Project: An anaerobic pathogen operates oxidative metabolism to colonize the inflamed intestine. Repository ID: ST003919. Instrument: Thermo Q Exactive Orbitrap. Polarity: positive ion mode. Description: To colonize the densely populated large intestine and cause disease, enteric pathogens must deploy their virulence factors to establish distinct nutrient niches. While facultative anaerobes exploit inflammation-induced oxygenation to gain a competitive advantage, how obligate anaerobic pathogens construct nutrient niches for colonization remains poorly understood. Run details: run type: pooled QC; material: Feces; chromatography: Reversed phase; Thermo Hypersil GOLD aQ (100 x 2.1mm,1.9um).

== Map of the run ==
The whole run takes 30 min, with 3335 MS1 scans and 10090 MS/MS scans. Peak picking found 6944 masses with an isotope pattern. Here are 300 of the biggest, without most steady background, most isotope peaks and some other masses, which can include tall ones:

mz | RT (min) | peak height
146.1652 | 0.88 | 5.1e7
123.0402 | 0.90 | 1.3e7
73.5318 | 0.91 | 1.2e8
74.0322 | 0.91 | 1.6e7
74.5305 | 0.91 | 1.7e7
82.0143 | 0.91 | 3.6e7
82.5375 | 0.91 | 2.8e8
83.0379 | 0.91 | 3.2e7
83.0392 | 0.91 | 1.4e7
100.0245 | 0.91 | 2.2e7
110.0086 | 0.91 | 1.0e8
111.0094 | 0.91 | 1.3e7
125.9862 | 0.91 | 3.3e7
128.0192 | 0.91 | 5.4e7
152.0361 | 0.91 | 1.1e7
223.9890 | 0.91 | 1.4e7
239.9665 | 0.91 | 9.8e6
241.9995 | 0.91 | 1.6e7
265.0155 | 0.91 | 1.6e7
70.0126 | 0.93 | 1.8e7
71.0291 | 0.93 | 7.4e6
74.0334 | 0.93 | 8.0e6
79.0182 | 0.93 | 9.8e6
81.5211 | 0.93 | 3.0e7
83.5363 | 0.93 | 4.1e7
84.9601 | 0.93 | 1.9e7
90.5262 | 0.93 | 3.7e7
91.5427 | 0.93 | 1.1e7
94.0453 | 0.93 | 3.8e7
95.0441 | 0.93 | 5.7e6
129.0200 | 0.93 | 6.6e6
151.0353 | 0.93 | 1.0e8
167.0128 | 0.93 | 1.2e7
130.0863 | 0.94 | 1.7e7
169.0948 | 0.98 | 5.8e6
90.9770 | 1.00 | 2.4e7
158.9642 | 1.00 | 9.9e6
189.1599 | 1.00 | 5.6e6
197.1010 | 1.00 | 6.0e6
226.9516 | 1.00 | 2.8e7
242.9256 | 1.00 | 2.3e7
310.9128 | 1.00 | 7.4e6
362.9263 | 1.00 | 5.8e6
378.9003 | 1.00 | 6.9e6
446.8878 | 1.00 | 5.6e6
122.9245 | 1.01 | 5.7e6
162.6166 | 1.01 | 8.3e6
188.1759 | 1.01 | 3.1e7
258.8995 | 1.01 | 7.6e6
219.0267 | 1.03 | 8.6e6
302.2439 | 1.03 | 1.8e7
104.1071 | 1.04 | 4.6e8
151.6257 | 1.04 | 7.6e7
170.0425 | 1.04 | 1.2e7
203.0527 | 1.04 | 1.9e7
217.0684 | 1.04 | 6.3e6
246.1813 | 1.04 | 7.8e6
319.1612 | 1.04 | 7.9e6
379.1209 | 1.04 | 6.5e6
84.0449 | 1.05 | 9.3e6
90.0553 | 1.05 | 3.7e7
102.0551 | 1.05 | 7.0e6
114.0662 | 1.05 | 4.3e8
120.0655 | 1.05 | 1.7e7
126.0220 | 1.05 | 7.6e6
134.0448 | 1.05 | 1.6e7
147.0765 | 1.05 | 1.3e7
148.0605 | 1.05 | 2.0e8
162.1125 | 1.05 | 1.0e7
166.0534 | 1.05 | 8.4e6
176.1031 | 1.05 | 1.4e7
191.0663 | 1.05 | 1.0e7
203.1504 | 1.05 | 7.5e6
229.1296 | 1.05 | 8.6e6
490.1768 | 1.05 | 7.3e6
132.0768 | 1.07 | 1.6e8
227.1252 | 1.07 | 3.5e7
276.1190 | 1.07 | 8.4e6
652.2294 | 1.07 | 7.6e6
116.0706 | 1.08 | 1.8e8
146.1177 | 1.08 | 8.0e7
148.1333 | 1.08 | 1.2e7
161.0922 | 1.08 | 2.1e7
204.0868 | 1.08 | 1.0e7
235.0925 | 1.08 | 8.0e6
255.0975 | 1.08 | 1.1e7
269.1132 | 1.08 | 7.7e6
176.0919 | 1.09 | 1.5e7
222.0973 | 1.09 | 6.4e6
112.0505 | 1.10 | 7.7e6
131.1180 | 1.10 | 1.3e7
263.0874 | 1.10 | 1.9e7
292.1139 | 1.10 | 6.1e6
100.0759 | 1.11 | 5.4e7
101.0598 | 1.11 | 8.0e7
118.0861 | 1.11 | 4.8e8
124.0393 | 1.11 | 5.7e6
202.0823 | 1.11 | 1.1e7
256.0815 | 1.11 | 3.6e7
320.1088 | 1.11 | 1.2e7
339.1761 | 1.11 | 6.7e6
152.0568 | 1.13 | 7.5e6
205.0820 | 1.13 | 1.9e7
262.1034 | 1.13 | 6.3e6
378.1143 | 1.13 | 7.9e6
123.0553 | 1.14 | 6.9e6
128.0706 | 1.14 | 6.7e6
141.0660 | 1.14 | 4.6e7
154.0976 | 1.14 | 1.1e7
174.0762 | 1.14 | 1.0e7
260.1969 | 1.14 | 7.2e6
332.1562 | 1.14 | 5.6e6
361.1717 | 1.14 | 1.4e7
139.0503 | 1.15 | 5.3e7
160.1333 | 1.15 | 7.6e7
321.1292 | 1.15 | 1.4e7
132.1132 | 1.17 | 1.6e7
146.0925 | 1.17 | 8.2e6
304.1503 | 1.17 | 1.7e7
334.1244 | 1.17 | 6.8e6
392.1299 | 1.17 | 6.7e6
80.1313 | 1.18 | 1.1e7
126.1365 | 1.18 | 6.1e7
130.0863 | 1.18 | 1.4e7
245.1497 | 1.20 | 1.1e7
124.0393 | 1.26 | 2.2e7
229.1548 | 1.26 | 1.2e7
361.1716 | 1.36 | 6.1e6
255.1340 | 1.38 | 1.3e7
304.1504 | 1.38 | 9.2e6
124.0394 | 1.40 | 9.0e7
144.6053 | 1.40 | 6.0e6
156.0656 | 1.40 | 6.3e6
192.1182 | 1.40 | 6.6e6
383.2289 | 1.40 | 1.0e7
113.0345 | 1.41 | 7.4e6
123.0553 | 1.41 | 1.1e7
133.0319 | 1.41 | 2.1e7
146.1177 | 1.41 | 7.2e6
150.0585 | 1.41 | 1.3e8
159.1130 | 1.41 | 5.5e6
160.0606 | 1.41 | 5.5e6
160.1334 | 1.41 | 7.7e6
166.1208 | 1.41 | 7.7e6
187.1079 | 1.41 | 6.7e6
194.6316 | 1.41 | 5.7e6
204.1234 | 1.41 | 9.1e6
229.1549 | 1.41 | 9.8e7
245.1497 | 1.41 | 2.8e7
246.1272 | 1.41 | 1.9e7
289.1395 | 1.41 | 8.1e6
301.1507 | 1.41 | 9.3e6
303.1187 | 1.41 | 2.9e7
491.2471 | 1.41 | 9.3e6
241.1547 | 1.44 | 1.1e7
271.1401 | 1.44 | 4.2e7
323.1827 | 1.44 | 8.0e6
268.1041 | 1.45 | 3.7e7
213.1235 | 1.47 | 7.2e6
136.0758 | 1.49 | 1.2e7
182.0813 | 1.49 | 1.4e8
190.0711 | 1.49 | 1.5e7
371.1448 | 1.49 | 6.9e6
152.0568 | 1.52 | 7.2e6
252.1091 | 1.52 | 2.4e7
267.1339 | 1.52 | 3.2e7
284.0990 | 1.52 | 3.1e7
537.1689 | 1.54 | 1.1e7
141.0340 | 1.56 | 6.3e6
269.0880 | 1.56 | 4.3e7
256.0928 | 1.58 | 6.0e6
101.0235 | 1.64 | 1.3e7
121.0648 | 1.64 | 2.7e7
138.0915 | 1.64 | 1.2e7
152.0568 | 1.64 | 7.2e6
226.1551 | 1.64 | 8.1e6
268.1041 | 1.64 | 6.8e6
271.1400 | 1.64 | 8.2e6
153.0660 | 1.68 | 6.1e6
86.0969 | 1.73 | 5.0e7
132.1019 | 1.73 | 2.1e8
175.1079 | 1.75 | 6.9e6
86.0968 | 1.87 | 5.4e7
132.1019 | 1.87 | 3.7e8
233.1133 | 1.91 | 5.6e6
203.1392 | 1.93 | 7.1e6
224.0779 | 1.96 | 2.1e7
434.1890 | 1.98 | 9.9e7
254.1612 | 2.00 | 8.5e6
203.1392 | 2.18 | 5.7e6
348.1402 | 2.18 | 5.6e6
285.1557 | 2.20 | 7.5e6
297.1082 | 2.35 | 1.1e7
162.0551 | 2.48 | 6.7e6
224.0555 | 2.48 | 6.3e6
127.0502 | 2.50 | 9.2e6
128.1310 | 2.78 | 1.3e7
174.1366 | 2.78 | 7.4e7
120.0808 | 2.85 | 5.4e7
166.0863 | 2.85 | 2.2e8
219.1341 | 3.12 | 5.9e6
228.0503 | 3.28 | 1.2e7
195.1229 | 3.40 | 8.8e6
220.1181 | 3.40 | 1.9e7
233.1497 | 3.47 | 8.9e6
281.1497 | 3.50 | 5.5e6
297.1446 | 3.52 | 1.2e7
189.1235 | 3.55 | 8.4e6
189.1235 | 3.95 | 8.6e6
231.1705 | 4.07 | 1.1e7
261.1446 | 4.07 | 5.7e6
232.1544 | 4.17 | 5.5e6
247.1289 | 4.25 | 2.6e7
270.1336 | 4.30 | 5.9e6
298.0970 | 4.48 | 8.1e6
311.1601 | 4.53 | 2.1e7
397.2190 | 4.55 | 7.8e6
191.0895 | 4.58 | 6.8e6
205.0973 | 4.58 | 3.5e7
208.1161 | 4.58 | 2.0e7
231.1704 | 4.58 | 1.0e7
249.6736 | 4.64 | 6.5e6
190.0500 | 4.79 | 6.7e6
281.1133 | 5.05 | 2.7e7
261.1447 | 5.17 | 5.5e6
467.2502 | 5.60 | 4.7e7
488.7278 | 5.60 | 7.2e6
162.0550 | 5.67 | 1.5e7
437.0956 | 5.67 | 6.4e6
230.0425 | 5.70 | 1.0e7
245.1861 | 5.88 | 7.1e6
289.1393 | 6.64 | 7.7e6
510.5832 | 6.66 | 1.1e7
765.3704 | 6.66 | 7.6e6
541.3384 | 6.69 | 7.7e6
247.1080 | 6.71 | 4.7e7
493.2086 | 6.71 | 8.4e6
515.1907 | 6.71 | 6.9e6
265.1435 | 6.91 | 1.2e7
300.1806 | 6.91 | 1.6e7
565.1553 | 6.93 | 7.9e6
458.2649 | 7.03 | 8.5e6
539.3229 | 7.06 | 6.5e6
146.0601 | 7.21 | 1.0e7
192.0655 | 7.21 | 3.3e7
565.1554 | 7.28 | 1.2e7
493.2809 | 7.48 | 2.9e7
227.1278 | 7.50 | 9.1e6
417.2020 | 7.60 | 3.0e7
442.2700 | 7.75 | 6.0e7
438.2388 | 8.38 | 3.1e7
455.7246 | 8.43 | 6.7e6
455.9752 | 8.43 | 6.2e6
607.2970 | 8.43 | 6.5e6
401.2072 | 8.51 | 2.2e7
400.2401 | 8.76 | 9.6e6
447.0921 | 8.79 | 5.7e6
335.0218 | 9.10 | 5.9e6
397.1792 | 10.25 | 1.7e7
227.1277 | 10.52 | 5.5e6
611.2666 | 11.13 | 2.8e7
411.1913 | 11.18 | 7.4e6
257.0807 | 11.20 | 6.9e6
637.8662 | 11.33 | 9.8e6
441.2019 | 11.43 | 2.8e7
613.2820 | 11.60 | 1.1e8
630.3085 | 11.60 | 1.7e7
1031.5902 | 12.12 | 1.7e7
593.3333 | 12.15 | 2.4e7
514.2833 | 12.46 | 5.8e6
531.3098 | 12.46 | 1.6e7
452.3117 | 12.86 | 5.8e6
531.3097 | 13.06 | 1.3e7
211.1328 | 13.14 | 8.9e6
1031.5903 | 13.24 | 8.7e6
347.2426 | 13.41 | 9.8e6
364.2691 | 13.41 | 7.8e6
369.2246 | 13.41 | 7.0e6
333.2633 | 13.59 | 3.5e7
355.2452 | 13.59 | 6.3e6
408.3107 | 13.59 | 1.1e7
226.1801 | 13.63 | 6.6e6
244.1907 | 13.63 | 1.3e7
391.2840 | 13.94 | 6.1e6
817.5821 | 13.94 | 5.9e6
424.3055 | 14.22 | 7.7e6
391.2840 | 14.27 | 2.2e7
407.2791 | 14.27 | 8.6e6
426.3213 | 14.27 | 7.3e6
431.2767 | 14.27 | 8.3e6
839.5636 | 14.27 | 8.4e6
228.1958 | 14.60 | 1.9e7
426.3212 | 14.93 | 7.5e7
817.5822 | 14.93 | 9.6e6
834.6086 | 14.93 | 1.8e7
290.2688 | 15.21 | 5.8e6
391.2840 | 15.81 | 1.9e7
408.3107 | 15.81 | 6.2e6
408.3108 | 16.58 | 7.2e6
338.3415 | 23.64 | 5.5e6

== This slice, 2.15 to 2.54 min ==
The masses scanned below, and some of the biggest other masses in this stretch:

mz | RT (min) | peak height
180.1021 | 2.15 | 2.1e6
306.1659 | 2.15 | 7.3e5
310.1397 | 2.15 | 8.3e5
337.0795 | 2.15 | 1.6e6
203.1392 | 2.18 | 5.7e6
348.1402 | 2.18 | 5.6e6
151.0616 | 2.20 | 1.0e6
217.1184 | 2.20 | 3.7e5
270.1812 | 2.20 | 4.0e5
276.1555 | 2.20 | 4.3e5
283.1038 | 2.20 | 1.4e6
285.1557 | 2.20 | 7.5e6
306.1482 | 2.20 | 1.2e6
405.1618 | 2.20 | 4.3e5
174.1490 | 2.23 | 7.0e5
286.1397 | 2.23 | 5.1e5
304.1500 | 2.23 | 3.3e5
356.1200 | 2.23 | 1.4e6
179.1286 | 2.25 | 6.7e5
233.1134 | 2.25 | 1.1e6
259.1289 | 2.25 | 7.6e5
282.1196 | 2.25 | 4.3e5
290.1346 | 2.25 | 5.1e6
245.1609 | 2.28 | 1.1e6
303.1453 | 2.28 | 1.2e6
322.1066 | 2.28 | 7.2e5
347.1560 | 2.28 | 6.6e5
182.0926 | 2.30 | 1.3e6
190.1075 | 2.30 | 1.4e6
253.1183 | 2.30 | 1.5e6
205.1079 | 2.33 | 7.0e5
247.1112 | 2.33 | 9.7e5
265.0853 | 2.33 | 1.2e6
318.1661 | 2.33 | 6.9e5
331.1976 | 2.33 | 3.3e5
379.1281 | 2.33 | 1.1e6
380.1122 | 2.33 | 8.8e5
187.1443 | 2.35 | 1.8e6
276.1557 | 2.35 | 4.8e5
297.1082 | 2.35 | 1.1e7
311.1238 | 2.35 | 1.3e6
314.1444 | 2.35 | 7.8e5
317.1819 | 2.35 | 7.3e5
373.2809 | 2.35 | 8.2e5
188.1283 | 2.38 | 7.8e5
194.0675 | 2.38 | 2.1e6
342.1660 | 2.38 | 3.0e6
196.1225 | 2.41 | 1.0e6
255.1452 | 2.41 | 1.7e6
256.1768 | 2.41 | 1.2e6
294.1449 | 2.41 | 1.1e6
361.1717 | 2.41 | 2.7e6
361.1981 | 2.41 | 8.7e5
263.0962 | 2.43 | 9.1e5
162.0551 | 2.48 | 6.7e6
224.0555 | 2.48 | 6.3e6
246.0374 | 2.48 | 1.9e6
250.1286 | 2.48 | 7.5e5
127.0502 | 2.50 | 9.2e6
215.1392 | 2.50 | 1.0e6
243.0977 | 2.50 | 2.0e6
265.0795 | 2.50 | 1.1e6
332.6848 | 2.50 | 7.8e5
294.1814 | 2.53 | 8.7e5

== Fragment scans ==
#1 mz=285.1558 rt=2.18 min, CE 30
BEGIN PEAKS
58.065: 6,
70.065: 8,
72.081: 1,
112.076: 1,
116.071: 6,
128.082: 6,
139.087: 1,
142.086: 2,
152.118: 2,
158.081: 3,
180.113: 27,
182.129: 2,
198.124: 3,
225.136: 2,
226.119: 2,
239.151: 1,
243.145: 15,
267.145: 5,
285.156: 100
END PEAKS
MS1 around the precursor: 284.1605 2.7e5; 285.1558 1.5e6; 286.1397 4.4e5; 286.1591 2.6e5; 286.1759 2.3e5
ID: Ion C12H21N4O4+, likely [M+H]+ of C12H20N4O4; structure open. Estimated probability 0.80. Likely class: Carboxylic acids and derivatives.
Peak formulas, by exact mass: 58.065 = C3H8N+; 70.065 = C4H8N+; 72.081 = C4H10N+; 112.076 = C6H10NO+; 116.071 = C5H10NO2+; 128.082 = C5H10N3O+; 139.087 = C7H11N2O+; 142.086 = C7H12NO2+; 152.118 = C8H14N3+; 158.081 = C7H12NO3+; 180.113 = C9H14N3O+; 182.129 = C9H16N3O+; 198.124 = C9H16N3O2+ loss of C3H5NO2; 226.119 = C10H16N3O3+ loss of C2H5NO; 239.151 = C11H19N4O2+ loss of CH2O2; 243.145 = C10H19N4O3+ loss of C2H2O; 267.145 = C12H19N4O3+ loss of H2O; 285.156 = C12H21N4O4+ (precursor)
Ranked candidates for C12H20N4O4 [M+H]+: CC(=O)NC(CCCN=C1NC(=O)C(C)N1C)C(=O)O (in silico): 13%; not listed: 87%

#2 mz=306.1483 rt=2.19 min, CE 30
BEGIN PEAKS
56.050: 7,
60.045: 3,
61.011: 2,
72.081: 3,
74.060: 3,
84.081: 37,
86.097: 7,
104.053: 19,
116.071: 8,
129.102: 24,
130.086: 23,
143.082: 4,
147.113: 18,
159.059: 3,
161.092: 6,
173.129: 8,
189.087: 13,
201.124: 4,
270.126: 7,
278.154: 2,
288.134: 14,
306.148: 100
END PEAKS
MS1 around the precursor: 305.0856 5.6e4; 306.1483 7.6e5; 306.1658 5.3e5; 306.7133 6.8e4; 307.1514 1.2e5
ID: Ion C12H24N3O4S+, likely [M+H]+ of C12H23N3O4S; structure open. Estimated probability 0.96. Likely class: Carboxylic acids and derivatives.
Peak formulas, by exact mass: 56.050 = C3H6N+; 60.045 = C2H6NO+; 61.011 = C2H5S+; 72.081 = C4H10N+; 74.060 = C3H8NO+; 84.081 = C5H10N+; 86.097 = C5H12N+; 104.053 = C4H10NS+; 116.071 = C5H10NO2+; 129.102 = C6H13N2O+; 130.086 = C6H12NO2+; 143.082 = C6H11N2O2+; 147.113 = C6H15N2O2+; 159.059 = C6H11N2OS+; 161.092 = C6H13N2O3+; 173.129 = C8H17N2O2+; 189.087 = C7H13N2O4+; 201.124 = C9H17N2O3+; 278.154 = C11H24N3O3S+ loss of CO; 306.148 = C12H24N3O4S+ (precursor)
Ranked candidates for C12H23N3O4S [M+H]+: CSCCC(NC=O)C(=O)NC(CCCCN)C(=O)O (in silico): 20%; not listed: 80%

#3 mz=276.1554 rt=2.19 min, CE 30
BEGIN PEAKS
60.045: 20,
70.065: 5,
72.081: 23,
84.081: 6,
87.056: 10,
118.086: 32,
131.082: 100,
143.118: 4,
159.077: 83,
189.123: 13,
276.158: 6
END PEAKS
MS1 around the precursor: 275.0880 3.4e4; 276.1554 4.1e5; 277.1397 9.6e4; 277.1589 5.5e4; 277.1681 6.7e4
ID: Ion C11H22N3O5+, likely [M+H]+ of C11H21N3O5; structure open. Estimated probability 0.98. Likely class: Carboxylic acids and derivatives.
Peak formulas, by exact mass: 60.045 = C2H6NO+; 70.065 = C4H8N+; 72.081 = C4H10N+; 84.081 = C5H10N+; 87.056 = C3H7N2O+; 118.086 = C5H12NO2+; 131.082 = C5H11N2O2+; 143.118 = C7H15N2O+; 159.077 = C6H11N2O3+; 189.123 = C8H17N2O3+ loss of C3H5NO2; 276.158 = C11H22N3O5+ (precursor)
Ranked candidates for C11H21N3O5 [M+H]+: Ser-Ala-Val, CC(NC(=O)C(N)CO)C(=O)NC(C(=O)O)C(C)C: 41%; Ala-Ser-Val, CC(N)C(=O)NC(CO)C(=O)NC(C(=O)O)C(C)C: 3%; not listed: 56%

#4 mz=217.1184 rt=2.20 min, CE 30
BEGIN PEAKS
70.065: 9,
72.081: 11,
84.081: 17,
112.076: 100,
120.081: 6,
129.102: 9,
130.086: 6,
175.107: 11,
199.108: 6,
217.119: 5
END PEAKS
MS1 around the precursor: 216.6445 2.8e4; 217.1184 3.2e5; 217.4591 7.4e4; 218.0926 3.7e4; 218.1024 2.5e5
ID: Tentative: 2,5-Bis(acetylamino)pentanoic acid (C9H16N2O4, [M+H]+), CC(=O)NCCCC(NC(C)=O)C(=O)O, or a close isomer. Class: Organic acids and derivatives / Carboxylic acids and derivatives.
Peak formulas, by exact mass: 70.065 = C4H8N+; 72.081 = C4H10N+; 84.081 = C5H10N+; 112.076 = C6H10NO+; 129.102 = C6H13N2O+ loss of C3H4O3; 130.086 = C6H12NO2+ loss of C3H5NO2; 175.107 = C7H15N2O3+ loss of C2H2O; 199.108 = C9H15N2O3+ loss of H2O; 217.119 = C9H17N2O4+ (precursor)

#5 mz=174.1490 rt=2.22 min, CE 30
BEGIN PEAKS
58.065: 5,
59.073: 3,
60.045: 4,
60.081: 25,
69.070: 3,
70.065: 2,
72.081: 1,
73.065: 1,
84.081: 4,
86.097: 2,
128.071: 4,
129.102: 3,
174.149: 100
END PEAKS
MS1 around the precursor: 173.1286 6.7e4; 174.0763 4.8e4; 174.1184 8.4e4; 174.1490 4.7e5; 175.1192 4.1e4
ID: The ion is C9H20NO2+. Estimated probability 1.00. Likely class: Carboxylic acids and derivatives.
Peak formulas, by exact mass: 58.065 = C3H8N+; 60.045 = C2H6NO+; 60.081 = C3H10N+; 69.070 = C5H9+; 70.065 = C4H8N+; 72.081 = C4H10N+; 73.065 = C4H9O+; 84.081 = C5H10N+ loss of C4H10O2; 86.097 = C5H12N+ loss of C4H8O2; 174.149 = C9H20NO2+ (precursor)

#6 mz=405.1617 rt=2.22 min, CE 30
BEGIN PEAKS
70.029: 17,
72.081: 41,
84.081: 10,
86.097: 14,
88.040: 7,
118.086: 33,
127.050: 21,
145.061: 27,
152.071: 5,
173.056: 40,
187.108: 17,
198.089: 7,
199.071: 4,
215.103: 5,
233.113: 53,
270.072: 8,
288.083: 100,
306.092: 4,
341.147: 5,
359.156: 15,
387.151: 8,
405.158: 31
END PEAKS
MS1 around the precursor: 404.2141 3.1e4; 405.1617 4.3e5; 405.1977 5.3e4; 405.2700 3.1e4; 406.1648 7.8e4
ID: Ion C15H25N4O9+, likely [M+H]+ of C15H24N4O9; structure open. Estimated probability 1.00. Likely class: Polypeptides.
Peak formulas, by exact mass: 70.029 = C3H4NO+; 72.081 = C4H10N+; 84.081 = C5H10N+; 86.097 = C5H12N+; 88.040 = C3H6NO2+; 118.086 = C5H12NO2+; 127.050 = C5H7N2O2+; 145.061 = C5H9N2O3+; 152.071 = C8H10NO2+; 173.056 = C6H9N2O4+; 187.108 = C8H15N2O3+; 199.071 = C8H11N2O4+; 215.103 = C9H15N2O4+; 233.113 = C9H17N2O5+; 270.072 = C10H12N3O6+; 288.083 = C10H14N3O7+; 359.156 = C14H23N4O7+ loss of CH2O2; 387.151 = C15H23N4O8+ loss of H2O; 405.158 = C15H25N4O9+ (precursor)
Ranked candidates for C15H24N4O9 [M+H]+: CC(C)C(NC(=O)C(CC(=O)O)NC(=O)CNC(=O)C(N)CC(=O)O)C(=O)O (in silico): 8%; CC(C)C(NC(=O)C(CC(=O)O)NC(=O)C(CC(=O)O)NC(=O)CN)C(=O)O (in silico): 3%; not listed: 89%

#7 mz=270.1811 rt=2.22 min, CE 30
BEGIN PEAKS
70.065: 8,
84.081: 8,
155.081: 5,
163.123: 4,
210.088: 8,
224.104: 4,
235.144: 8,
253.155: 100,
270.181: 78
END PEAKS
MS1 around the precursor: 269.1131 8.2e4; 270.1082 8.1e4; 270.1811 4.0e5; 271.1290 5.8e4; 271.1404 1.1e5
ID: The ion is C13H24N3O3+. Estimated probability 0.91.
Peak formulas, by exact mass: 70.065 = C4H8N+; 84.081 = C5H10N+; 155.081 = C7H11N2O2+; 163.123 = C10H15N2+; 235.144 = C13H19N2O2+ loss of H2O + NH3; 253.155 = C13H21N2O3+ loss of NH3; 270.181 = C13H24N3O3+ (precursor)
Ranked candidates for C13H20N2O3 [M+NH4]+: NCCCCNC(Cc1ccc(O)cc1)C(=O)O: 22%; not listed: 78%

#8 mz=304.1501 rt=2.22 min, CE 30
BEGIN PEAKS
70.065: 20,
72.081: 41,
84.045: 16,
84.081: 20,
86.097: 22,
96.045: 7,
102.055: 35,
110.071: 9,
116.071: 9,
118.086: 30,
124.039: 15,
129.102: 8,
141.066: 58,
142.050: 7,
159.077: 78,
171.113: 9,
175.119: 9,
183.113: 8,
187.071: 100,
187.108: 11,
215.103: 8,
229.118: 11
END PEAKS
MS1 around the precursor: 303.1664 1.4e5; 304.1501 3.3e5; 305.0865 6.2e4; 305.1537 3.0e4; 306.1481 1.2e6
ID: Ion C12H22N3O6+, likely [M+H]+ of C12H21N3O6; structure open. Estimated probability 0.98.
Peak formulas, by exact mass: 70.065 = C4H8N+; 72.081 = C4H10N+; 84.045 = C4H6NO+; 84.081 = C5H10N+; 86.097 = C5H12N+; 96.045 = C5H6NO+; 102.055 = C4H8NO2+; 110.071 = C5H8N3+; 116.071 = C5H10NO2+; 118.086 = C5H12NO2+; 124.039 = C6H6NO2+; 129.102 = C6H13N2O+; 141.066 = C6H9N2O2+; 142.050 = C6H8NO3+; 159.077 = C6H11N2O3+; 171.113 = C8H15N2O2+; 183.113 = C9H15N2O2+; 187.071 = C7H11N2O4+; 187.108 = C8H15N2O3+; 215.103 = C9H15N2O4+ loss of C3H7NO2; 229.118 = C10H17N2O4+ loss of C2H5NO2

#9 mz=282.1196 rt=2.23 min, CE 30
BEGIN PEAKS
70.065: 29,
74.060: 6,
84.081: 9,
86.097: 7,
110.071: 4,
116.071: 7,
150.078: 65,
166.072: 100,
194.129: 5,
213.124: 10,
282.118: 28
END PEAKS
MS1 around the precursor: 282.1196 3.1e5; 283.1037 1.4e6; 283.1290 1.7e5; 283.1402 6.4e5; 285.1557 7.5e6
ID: The ion is C11H16N5O4+. Estimated probability 0.96. Likely class: Purine nucleosides.
Peak formulas, by exact mass: 70.065 = C4H8N+; 74.060 = C3H8NO+; 84.081 = C5H10N+; 86.097 = C5H12N+; 110.071 = C5H8N3+; 116.071 = C5H10NO2+; 150.078 = C6H8N5+; 166.072 = C6H8N5O+; 194.129 = C10H16N3O+ loss of CN2O3; 282.118 = C11H16N5O4+ (precursor)

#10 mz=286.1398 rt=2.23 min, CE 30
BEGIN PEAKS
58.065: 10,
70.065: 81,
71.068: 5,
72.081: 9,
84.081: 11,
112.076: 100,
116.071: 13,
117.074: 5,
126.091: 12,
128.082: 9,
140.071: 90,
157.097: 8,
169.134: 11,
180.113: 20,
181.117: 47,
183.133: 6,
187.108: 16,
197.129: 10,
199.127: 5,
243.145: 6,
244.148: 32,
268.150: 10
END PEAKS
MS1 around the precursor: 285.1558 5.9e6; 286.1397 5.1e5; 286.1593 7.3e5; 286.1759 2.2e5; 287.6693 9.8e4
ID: Ion C12H20N3O5+, likely [M+H]+ of C12H19N3O5; structure open. Estimated probability 0.97.
Peak formulas, by exact mass: 58.065 = C3H8N+; 70.065 = C4H8N+; 72.081 = C4H10N+; 84.081 = C5H10N+; 112.076 = C6H10NO+; 116.071 = C5H10NO2+; 126.091 = C7H12NO+; 128.082 = C5H10N3O+; 140.071 = C7H10NO2+; 157.097 = C7H13N2O2+; 169.134 = C9H17N2O+; 180.113 = C9H14N3O+; 187.108 = C8H15N2O3+ loss of C4H5NO2; 197.129 = C10H17N2O2+ loss of C2H3NO3

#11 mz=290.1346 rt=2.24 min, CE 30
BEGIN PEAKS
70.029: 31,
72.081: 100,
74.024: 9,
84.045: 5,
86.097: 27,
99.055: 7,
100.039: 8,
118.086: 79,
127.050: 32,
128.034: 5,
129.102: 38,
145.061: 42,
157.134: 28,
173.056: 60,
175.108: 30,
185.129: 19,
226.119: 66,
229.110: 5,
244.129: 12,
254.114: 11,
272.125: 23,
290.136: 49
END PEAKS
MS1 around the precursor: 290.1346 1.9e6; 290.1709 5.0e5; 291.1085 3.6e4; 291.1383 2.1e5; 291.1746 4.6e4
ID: Ion C11H20N3O6+, likely [M+H]+ of C11H19N3O6; structure open. Estimated probability 0.98.
Peak formulas, by exact mass: 70.029 = C3H4NO+; 72.081 = C4H10N+; 74.024 = C2H4NO2+; 84.045 = C4H6NO+; 86.097 = C5H12N+; 99.055 = C4H7N2O+; 100.039 = C4H6NO2+; 118.086 = C5H12NO2+; 127.050 = C5H7N2O2+; 128.034 = C5H6NO3+; 129.102 = C6H13N2O+; 145.061 = C5H9N2O3+; 157.134 = C8H17N2O+; 173.056 = C6H9N2O4+; 175.108 = C7H15N2O3+; 185.129 = C9H17N2O2+; 226.119 = C10H16N3O3+ loss of CH2O2 + H2O; 244.129 = C10H18N3O4+ loss of CH2O2; 254.114 = C11H16N3O4+ loss of 2 H2O; 272.125 = C11H18N3O5+ loss of H2O; 290.136 = C11H20N3O6+ (precursor)
Ranked candidates for C11H19N3O6 [M+H]+: Asp-Gly-Val, CC(C)C(NC(=O)CNC(=O)C(N)CC(=O)O)C(=O)O: 14%; CC(C)C(NC(=O)CNC(=O)CC(N)C(=O)O)C(=O)O (in silico): 4%; not listed: 82%

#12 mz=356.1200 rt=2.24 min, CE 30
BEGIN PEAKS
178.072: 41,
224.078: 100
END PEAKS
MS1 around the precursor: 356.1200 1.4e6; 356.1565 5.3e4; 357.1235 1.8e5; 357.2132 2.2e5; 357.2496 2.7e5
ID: Ion C13H18N5O7+, likely [M+H]+ of C13H17N5O7; structure open. Estimated probability 0.95. Likely class: Purine nucleosides.
Peak formulas, by exact mass: 178.072 = C7H8N5O+; 224.078 = C8H10N5O3+
Ranked candidates for C13H17N5O7 [M+H]+: CC(Nc1nc(O)c2ncn(C3OC(CO)C(O)C3O)c2n1)C(=O)O: 37%; CC(C(=O)O)C12N=CN(C3OC(CO)C(O)C3O)C1=NC(=N)NC2=O: 4%; not listed: 59%

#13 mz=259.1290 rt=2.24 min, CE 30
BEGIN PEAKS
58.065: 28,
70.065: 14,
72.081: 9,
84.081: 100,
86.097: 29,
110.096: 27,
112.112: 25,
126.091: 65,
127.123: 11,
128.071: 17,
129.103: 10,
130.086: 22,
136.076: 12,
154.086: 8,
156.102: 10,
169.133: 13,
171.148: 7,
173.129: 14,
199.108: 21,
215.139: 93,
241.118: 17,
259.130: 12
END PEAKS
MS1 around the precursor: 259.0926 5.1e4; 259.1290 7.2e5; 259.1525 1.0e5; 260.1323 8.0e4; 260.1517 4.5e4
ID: Ion C11H19N2O5+, likely [M+H]+ of C11H18N2O5; structure open. Estimated probability 0.94. Likely class: Carboxylic acids and derivatives.
Peak formulas, by exact mass: 58.065 = C3H8N+; 70.065 = C4H8N+; 72.081 = C4H10N+; 84.081 = C5H10N+; 86.097 = C5H12N+; 110.096 = C7H12N+; 112.112 = C7H14N+; 126.091 = C7H12NO+; 127.123 = C7H15N2+; 128.071 = C6H10NO2+; 129.103 = C6H13N2O+; 130.086 = C6H12NO2+; 136.076 = C8H10NO+; 154.086 = C8H12NO2+; 156.102 = C8H14NO2+; 169.133 = C9H17N2O+ loss of C2H2O4; 171.148 = C9H19N2O+ loss of C2O4; 173.129 = C8H17N2O2+ loss of C3H2O3; 199.108 = C9H15N2O3+ loss of C2H4O2; 215.139 = C10H19N2O3+ loss of CO2; 241.118 = C11H17N2O4+ loss of H2O; 259.130 = C11H19N2O5+ (precursor)

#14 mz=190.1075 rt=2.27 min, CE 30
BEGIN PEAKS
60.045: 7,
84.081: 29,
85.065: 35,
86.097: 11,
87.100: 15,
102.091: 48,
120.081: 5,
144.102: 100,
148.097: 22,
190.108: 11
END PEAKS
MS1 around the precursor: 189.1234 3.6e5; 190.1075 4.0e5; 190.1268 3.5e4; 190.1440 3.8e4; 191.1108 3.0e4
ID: The ion is C8H16NO4+. Estimated probability 1.00.
Peak formulas, by exact mass: 60.045 = C2H6NO+; 84.081 = C5H10N+; 85.065 = C5H9O+; 86.097 = C5H12N+; 102.091 = C5H12NO+ loss of C3H4O3; 144.102 = C7H14NO2+ loss of CH2O2; 148.097 = C6H14NO3+ loss of C2H2O; 190.108 = C8H16NO4+ (precursor)

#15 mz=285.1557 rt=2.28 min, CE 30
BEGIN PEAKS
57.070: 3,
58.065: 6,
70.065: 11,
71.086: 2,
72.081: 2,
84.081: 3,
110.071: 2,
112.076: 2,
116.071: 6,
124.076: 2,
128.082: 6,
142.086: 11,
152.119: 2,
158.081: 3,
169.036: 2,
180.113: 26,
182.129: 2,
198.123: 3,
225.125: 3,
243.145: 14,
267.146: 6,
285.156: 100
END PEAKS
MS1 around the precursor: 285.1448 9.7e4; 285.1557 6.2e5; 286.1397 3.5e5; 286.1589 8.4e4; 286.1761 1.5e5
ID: Ion C12H21N4O4+, likely [M+H]+ of C12H20N4O4; structure open. Estimated probability 0.77. Likely class: Carboxylic acids and derivatives.
Peak formulas, by exact mass: 57.070 = C4H9+; 58.065 = C3H8N+; 70.065 = C4H8N+; 71.086 = C5H11+; 72.081 = C4H10N+; 84.081 = C5H10N+; 110.071 = C5H8N3+; 112.076 = C6H10NO+; 116.071 = C5H10NO2+; 124.076 = C7H10NO+; 128.082 = C5H10N3O+; 142.086 = C7H12NO2+; 152.119 = C8H14N3+; 158.081 = C7H12NO3+; 169.036 = C5H5N4O3+; 180.113 = C9H14N3O+; 182.129 = C9H16N3O+; 198.123 = C9H16N3O2+ loss of C3H5NO2; 243.145 = C10H19N4O3+ loss of C2H2O; 267.146 = C12H19N4O3+ loss of H2O; 285.156 = C12H21N4O4+ (precursor)
Ranked candidates for C12H20N4O4 [M+H]+: CC(=O)NC(CCCN=C1NC(=O)C(C)N1C)C(=O)O (in silico): 13%; not listed: 87%

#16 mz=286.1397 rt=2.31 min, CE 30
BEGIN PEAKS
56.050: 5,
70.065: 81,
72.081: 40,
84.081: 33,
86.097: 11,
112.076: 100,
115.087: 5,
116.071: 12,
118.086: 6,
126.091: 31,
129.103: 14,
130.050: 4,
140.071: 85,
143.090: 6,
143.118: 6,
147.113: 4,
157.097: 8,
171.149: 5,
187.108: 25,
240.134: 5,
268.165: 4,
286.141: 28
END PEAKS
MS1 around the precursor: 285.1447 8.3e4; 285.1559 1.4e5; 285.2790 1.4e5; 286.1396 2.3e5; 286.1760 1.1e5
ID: Ion C12H20N3O5+, likely [M+H]+ of C12H19N3O5; structure open. Estimated probability 0.91. Likely class: Carboxylic acids and derivatives.
Peak formulas, by exact mass: 56.050 = C3H6N+; 70.065 = C4H8N+; 72.081 = C4H10N+; 84.081 = C5H10N+; 86.097 = C5H12N+; 112.076 = C6H10NO+; 115.087 = C5H11N2O+; 116.071 = C5H10NO2+; 118.086 = C5H12NO2+; 126.091 = C7H12NO+; 129.103 = C6H13N2O+; 130.050 = C5H8NO3+; 140.071 = C7H10NO2+; 143.118 = C7H15N2O+; 147.113 = C6H15N2O2+; 157.097 = C7H13N2O2+; 171.149 = C9H19N2O+; 187.108 = C8H15N2O3+ loss of C4H5NO2; 240.134 = C11H18N3O3+ loss of CH2O2; 286.141 = C12H20N3O5+ (precursor)
Ranked candidates for C12H19N3O5 [M+H]+: CC(=O)N1CCCC1C(=O)NC(CCC(N)=O)C(=O)O (in silico): 15%; not listed: 85%

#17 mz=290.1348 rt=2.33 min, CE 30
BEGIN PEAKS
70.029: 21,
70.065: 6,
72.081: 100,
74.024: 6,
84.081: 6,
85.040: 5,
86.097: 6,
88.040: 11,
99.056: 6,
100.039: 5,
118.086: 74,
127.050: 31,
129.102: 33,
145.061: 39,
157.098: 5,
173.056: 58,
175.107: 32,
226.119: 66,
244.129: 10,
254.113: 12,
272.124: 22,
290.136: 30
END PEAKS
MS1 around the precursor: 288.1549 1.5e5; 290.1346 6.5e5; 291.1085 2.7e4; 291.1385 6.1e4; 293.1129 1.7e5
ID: Ion C11H20N3O6+, likely [M+H]+ of C11H19N3O6; structure open. Estimated probability 1.00.
Peak formulas, by exact mass: 70.029 = C3H4NO+; 70.065 = C4H8N+; 72.081 = C4H10N+; 74.024 = C2H4NO2+; 84.081 = C5H10N+; 85.040 = C3H5N2O+; 86.097 = C5H12N+; 88.040 = C3H6NO2+; 99.056 = C4H7N2O+; 100.039 = C4H6NO2+; 118.086 = C5H12NO2+; 127.050 = C5H7N2O2+; 129.102 = C6H13N2O+; 145.061 = C5H9N2O3+; 157.098 = C7H13N2O2+; 173.056 = C6H9N2O4+; 175.107 = C7H15N2O3+; 226.119 = C10H16N3O3+ loss of CH2O2 + H2O; 244.129 = C10H18N3O4+ loss of CH2O2; 254.113 = C11H16N3O4+ loss of 2 H2O; 272.124 = C11H18N3O5+ loss of H2O; 290.136 = C11H20N3O6+ (precursor)
Ranked candidates for C11H19N3O6 [M+H]+: Asp-Gly-Val, CC(C)C(NC(=O)CNC(=O)C(N)CC(=O)O)C(=O)O: 14%; CC(C)C(NC(=O)CNC(=O)CC(N)C(=O)O)C(=O)O (in silico): 4%; not listed: 82%

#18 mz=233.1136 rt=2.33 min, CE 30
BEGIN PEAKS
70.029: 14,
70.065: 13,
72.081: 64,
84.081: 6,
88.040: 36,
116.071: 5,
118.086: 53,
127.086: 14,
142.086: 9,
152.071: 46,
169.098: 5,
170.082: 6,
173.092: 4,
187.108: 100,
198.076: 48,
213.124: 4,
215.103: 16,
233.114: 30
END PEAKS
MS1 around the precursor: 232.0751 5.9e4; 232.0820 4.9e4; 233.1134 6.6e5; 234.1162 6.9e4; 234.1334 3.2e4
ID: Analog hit: aspartylleucine | CC(C)CC(NC(=O)C(N)CC(=O)O)C(=O)O | [M+H]+ | delta -14.0157 | -CH2. (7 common, 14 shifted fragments) Ion C9H17N2O5+, neutral C9H16N2O5. Most simply one CH2 fewer (demethylated form or lower homolog), position undetermined. The formula is firmer than the structure.
Peak formulas, by exact mass: 70.029 = C3H4NO+; 70.065 = C4H8N+; 72.081 = C4H10N+; 84.081 = C5H10N+; 88.040 = C3H6NO2+; 116.071 = C5H10NO2+; 118.086 = C5H12NO2+; 127.086 = C6H11N2O+; 142.086 = C7H12NO2+ loss of C2H5NO3; 152.071 = C8H10NO2+; 169.098 = C8H13N2O2+ loss of CH2O2 + H2O; 170.082 = C8H12NO3+ loss of CH5NO2; 173.092 = C7H13N2O3+ loss of C2H4O2; 187.108 = C8H15N2O3+ loss of CH2O2; 198.076 = C9H12NO4+ loss of H2O + NH3; 215.103 = C9H15N2O4+ loss of H2O; 233.114 = C9H17N2O5+ (precursor)

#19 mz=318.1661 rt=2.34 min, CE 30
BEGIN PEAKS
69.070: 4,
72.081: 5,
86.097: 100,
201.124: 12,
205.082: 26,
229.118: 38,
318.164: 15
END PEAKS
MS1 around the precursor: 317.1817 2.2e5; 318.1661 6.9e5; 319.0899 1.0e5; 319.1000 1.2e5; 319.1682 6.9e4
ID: Ion C13H24N3O6+, likely [M+H]+ of C13H23N3O6; structure open. Estimated probability 0.98. Likely class: Polypeptides.
Peak formulas, by exact mass: 69.070 = C5H9+; 72.081 = C4H10N+; 86.097 = C5H12N+; 201.124 = C9H17N2O3+; 205.082 = C7H13N2O5+; 229.118 = C10H17N2O4+ loss of C3H7NO2; 318.164 = C13H24N3O6+ (precursor)
Ranked candidates for C13H23N3O6 [M+H]+: Ile-Asp-Ala, CCC(C)C(N)C(=O)NC(CC(=O)O)C(=O)NC(C)C(=O)O: 43%; Leu-Asp-Ala, CC(C)CC(N)C(=O)NC(CC(=O)O)C(=O)NC(C)C(=O)O: 9%; not listed: 48%

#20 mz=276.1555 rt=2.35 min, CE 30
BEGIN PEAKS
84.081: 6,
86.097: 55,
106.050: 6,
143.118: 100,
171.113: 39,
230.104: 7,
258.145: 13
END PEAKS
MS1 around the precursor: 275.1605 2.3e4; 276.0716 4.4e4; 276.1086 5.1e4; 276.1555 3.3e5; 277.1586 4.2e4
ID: Ion C11H22N3O5+, likely [M+H]+ of C11H21N3O5; structure open. Estimated probability 0.95. Likely class: Polypeptides.
Peak formulas, by exact mass: 84.081 = C5H10N+; 86.097 = C5H12N+; 106.050 = C3H8NO3+; 143.118 = C7H15N2O+; 171.113 = C8H15N2O2+; 258.145 = C11H20N3O4+ loss of H2O
Ranked candidates for C11H21N3O5 [M+H]+: Gly-Leu-Ser, CC(C)CC(NC(=O)CN)C(=O)NC(CO)C(=O)O: 15%; not listed: 85%

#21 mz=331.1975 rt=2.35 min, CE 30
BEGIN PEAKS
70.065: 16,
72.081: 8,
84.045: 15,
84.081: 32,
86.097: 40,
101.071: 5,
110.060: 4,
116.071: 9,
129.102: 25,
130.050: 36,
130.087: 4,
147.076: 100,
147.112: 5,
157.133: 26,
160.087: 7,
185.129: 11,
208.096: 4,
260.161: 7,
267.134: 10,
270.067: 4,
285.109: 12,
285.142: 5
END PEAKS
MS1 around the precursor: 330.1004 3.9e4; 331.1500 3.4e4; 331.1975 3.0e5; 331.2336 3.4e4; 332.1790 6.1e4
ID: Ion C14H27N4O5+, likely [M+H]+ of C14H26N4O5; structure open. Estimated probability 0.97. Likely class: Polypeptides.
Peak formulas, by exact mass: 70.065 = C4H8N+; 72.081 = C4H10N+; 84.045 = C4H6NO+; 84.081 = C5H10N+; 86.097 = C5H12N+; 101.071 = C4H9N2O+; 110.060 = C6H8NO+; 116.071 = C5H10NO2+; 129.102 = C6H13N2O+; 130.050 = C5H8NO3+; 130.087 = C6H12NO2+; 147.076 = C5H11N2O3+; 147.112 = C6H15N2O2+; 157.133 = C8H17N2O+; 160.087 = C9H10N3+; 185.129 = C9H17N2O2+; 208.096 = C11H14NO3+; 260.161 = C11H22N3O4+ loss of C3H5NO; 267.134 = C13H19N2O4+
Ranked candidates for C14H26N4O5 [M+H]+: Ala-Leu-Gln, CC(C)CC(NC(=O)C(C)N)C(=O)NC(CCC(N)=O)C(=O)O: 25%; Ala-Ile-Gln, CCC(C)C(NC(=O)C(C)N)C(=O)NC(CCC(N)=O)C(=O)O: 11%; not listed: 64%

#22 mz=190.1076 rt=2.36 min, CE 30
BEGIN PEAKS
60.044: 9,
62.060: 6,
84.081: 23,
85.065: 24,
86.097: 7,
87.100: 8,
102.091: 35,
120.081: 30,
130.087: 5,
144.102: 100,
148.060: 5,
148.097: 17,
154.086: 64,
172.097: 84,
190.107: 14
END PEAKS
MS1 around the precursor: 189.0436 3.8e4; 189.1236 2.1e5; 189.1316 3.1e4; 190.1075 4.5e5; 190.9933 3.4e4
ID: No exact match. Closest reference: a known compound, CCCNC(CO)C(=O)O ([M+H]+ 148.0968), shifted by +42.0106 (+C2H2O). (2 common, 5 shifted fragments) Ion C8H16NO4+, neutral C8H15NO4. The formula is firmer than the structure.
Peak formulas, by exact mass: 60.044 = C2H6NO+; 84.081 = C5H10N+; 102.091 = C5H12NO+ loss of C3H4O3; 130.087 = C6H12NO2+ loss of C2H4O2; 144.102 = C7H14NO2+ loss of CH2O2; 148.060 = C5H10NO4+ loss of C3H6; 148.097 = C6H14NO3+ loss of C2H2O; 154.086 = C8H12NO2+ loss of 2 H2O; 172.097 = C8H14NO3+ loss of H2O; 190.107 = C8H16NO4+ (precursor)

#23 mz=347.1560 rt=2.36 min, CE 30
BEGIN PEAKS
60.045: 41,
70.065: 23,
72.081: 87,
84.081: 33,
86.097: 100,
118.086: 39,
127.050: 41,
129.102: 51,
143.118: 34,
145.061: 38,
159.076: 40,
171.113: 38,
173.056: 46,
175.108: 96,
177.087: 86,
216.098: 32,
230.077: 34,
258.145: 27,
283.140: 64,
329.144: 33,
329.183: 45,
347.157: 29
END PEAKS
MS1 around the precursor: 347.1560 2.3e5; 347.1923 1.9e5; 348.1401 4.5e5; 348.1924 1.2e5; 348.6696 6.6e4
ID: Ion C13H23N4O7+, likely [M+H]+ of C13H22N4O7; structure open. Estimated probability 0.95. Likely class: Polypeptides.
Peak formulas, by exact mass: 60.045 = C2H6NO+; 70.065 = C4H8N+; 72.081 = C4H10N+; 84.081 = C5H10N+; 86.097 = C5H12N+; 118.086 = C5H12NO2+; 127.050 = C5H7N2O2+; 129.102 = C6H13N2O+; 143.118 = C7H15N2O+; 145.061 = C5H9N2O3+; 159.076 = C6H11N2O3+; 171.113 = C8H15N2O2+; 173.056 = C6H9N2O4+; 175.108 = C7H15N2O3+; 177.087 = C6H13N2O4+; 216.098 = C8H14N3O4+; 230.077 = C8H12N3O5+; 258.145 = C11H20N3O4+ loss of C2H3NO3; 283.140 = C12H19N4O4+ loss of CH2O2 + H2O; 347.157 = C13H23N4O7+ (precursor)
Ranked candidates for C13H22N4O7 [M+H]+: CC(C)C(NC(=O)CNC(=O)C(CC(=O)O)NC(=O)CN)C(=O)O (in silico): 7%; CC(C)C(NC(=O)CNC(=O)CNC(=O)C(N)CC(=O)O)C(=O)O (in silico): 5%; not listed: 88%

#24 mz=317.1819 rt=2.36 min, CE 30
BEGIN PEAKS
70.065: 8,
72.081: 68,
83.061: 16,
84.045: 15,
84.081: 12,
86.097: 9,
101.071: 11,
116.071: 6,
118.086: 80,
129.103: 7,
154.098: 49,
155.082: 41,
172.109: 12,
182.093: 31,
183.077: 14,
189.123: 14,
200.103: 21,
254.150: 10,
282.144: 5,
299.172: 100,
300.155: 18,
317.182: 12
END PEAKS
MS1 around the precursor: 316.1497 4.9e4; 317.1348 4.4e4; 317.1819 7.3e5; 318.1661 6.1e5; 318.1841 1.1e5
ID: Ion C13H25N4O5+, likely [M+H]+ of C13H24N4O5; structure open. Estimated probability 0.98.
Peak formulas, by exact mass: 70.065 = C4H8N+; 72.081 = C4H10N+; 83.061 = C4H7N2+; 84.045 = C4H6NO+; 84.081 = C5H10N+; 86.097 = C5H12N+; 101.071 = C4H9N2O+; 116.071 = C5H10NO2+; 118.086 = C5H12NO2+; 129.103 = C6H13N2O+; 154.098 = C7H12N3O+; 155.082 = C7H11N2O2+; 172.109 = C7H14N3O2+; 182.093 = C8H12N3O2+; 183.077 = C8H11N2O3+; 189.123 = C8H17N2O3+; 200.103 = C8H14N3O3+; 254.150 = C12H20N3O3+ loss of CH5NO2; 282.144 = C13H20N3O4+ loss of H2O + NH3; 299.172 = C13H23N4O4+ loss of H2O; 300.155 = C13H22N3O5+ loss of NH3; 317.182 = C13H25N4O5+ (precursor)
Ranked candidates for C13H24N4O5 [M+H]+: Gln-Ala-Val, CC(NC(=O)C(N)CCC(N)=O)C(=O)NC(C(=O)O)C(C)C: 47%; not listed: 53%

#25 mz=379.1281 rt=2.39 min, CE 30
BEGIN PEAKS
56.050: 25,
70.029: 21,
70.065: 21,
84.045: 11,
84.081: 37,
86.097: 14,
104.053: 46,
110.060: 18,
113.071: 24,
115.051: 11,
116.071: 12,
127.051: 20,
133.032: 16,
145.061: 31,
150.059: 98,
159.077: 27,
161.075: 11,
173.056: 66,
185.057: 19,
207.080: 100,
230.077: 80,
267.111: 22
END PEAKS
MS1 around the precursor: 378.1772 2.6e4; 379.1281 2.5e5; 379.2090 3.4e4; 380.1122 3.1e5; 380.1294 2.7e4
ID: Ion C13H23N4O7S+, likely [M+H]+ of C13H22N4O7S; structure open. Estimated probability 0.97. Likely class: Polypeptides.
Peak formulas, by exact mass: 56.050 = C3H6N+; 70.029 = C3H4NO+; 70.065 = C4H8N+; 84.045 = C4H6NO+; 84.081 = C5H10N+; 86.097 = C5H12N+; 104.053 = C4H10NS+; 110.060 = C6H8NO+; 113.071 = C5H9N2O+; 115.051 = C4H7N2O2+; 116.071 = C5H10NO2+; 127.051 = C5H7N2O2+; 133.032 = C5H9O2S+; 145.061 = C5H9N2O3+; 150.059 = C5H12NO2S+; 159.077 = C6H11N2O3+; 161.075 = C6H13N2OS+; 173.056 = C6H9N2O4+; 185.057 = C7H9N2O4+; 207.080 = C7H15N2O3S+; 230.077 = C8H12N3O5+

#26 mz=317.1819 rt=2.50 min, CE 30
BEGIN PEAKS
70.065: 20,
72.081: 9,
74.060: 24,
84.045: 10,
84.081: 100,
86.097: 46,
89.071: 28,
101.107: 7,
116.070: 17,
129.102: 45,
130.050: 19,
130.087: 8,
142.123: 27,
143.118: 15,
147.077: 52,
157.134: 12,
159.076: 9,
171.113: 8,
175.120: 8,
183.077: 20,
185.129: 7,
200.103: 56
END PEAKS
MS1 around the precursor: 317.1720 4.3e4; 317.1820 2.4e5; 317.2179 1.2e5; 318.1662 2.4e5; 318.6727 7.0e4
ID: Ion C13H25N4O5+, likely [M+H]+ of C13H24N4O5; structure open. Estimated probability 0.93.
Peak formulas, by exact mass: 70.065 = C4H8N+; 72.081 = C4H10N+; 74.060 = C3H8NO+; 84.045 = C4H6NO+; 84.081 = C5H10N+; 86.097 = C5H12N+; 89.071 = C3H9N2O+; 101.107 = C5H13N2+; 116.070 = C5H10NO2+; 129.102 = C6H13N2O+; 130.050 = C5H8NO3+; 130.087 = C6H12NO2+; 142.123 = C8H16NO+; 143.118 = C7H15N2O+; 147.077 = C5H11N2O3+; 157.134 = C8H17N2O+; 159.076 = C6H11N2O3+; 171.113 = C8H15N2O2+; 175.120 = C6H15N4O2+; 183.077 = C8H11N2O3+; 185.129 = C9H17N2O2+; 200.103 = C8H14N3O3+
Ranked candidates for C13H24N4O5 [M+H]+: Gly-Ile-Gln, CCC(C)C(NC(=O)CN)C(=O)NC(CCC(N)=O)C(=O)O: 9%; Gly-Leu-Gln, CC(C)CC(NC(=O)CN)C(=O)NC(CCC(N)=O)C(=O)O: 5%; Leu-Ala-Asn, CC(C)CC(N)C(=O)NC(C)C(=O)NC(CC(N)=O)C(=O)O: 4%; not listed: 82%

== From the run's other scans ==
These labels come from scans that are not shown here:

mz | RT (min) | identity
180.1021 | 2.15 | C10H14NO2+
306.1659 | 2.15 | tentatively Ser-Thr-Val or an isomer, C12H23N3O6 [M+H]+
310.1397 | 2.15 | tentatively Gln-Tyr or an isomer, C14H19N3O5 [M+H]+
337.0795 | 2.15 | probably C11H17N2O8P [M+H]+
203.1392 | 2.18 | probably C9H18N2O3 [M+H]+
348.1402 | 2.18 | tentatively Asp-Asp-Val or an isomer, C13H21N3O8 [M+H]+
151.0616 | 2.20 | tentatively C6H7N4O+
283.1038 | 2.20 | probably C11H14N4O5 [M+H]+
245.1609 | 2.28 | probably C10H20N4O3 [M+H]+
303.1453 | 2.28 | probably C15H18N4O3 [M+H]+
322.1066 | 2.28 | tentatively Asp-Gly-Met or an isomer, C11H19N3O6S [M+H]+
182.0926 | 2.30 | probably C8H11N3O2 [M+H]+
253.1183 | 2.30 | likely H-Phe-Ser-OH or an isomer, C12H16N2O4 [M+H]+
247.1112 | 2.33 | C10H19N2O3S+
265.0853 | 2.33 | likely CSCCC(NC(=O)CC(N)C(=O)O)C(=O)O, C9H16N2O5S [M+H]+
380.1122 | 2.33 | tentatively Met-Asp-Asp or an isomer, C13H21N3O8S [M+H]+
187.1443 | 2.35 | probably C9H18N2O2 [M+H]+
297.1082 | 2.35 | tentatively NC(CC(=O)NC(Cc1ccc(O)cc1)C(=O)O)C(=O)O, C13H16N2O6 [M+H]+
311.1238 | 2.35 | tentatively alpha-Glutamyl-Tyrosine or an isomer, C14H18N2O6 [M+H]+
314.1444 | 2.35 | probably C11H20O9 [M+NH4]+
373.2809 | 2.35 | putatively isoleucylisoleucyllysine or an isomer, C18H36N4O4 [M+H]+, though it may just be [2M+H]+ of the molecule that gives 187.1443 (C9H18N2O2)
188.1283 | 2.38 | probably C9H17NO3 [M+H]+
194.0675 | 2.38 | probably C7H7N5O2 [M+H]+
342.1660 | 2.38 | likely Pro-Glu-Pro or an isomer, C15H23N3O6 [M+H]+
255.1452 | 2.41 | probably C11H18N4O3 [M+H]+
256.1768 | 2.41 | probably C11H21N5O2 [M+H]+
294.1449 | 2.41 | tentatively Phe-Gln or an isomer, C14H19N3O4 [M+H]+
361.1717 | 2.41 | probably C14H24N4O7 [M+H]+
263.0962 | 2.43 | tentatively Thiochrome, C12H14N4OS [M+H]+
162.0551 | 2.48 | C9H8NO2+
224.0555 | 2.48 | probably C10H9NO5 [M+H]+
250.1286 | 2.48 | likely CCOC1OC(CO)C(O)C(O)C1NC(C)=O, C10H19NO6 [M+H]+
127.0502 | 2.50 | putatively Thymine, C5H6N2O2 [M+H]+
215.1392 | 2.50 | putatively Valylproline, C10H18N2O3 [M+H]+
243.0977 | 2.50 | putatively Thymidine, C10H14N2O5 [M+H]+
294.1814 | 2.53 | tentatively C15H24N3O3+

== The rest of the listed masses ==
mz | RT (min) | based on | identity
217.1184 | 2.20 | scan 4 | tentatively 2,5-Bis(acetylamino)pentanoic acid or an isomer, C9H16N2O4 [M+H]+
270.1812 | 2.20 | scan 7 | C13H24N3O3+
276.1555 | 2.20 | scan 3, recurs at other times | probably C11H21N3O5 [M+H]+ (perhaps background, or a peak's tail)
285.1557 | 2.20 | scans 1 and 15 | probably C12H20N4O4 [M+H]+
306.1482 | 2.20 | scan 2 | probably C12H23N3O4S [M+H]+
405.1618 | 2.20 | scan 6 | probably C15H24N4O9 [M+H]+
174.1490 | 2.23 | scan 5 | C9H20NO2+
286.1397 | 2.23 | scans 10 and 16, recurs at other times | probably C12H19N3O5 [M+H]+ (perhaps background, or a peak's tail)
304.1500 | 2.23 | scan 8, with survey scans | probably an isotope peak of 303.1453, and not the ion that its scan alone suggests
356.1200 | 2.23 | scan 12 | probably C13H17N5O7 [M+H]+
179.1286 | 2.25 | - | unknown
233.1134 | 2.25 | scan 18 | probably C9H16N2O5 [M+H]+
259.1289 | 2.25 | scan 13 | probably C11H18N2O5 [M+H]+
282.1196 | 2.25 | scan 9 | C11H16N5O4+
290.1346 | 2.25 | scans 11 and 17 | probably C11H19N3O6 [M+H]+
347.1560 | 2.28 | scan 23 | probably C13H22N4O7 [M+H]+
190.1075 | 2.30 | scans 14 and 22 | probably C8H15NO4 [M+H]+
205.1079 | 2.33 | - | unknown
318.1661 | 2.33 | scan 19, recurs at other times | probably C13H23N3O6 [M+H]+ (perhaps background, or a peak's tail)
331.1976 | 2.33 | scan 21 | probably C14H26N4O5 [M+H]+
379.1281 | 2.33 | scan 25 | probably C13H22N4O7S [M+H]+
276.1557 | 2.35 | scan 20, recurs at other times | probably C11H21N3O5 [M+H]+ (perhaps background, or a peak's tail)
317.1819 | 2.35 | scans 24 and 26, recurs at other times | probably C13H24N4O5 [M+H]+ (perhaps background, or a peak's tail)
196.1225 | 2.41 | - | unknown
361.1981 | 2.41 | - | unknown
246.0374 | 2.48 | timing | probably [M+Na]+ of the molecule that gives 224.0555 (C10H9NO5)
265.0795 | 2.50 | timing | probably [M+Na]+ of the molecule that gives 243.0977 (putatively Thymidine)
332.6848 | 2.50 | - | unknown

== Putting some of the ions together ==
- At 2.48 min, 2 masses probably come from one molecule, C10H9NO5: 224.0555 [M+H]+ and 246.0374 [M+Na]+.
- At 2.50 min, 2 masses probably come from one molecule, putatively Thymidine (C10H14N2O5): 243.0977 [M+H]+ and 265.0795 [M+Na]+.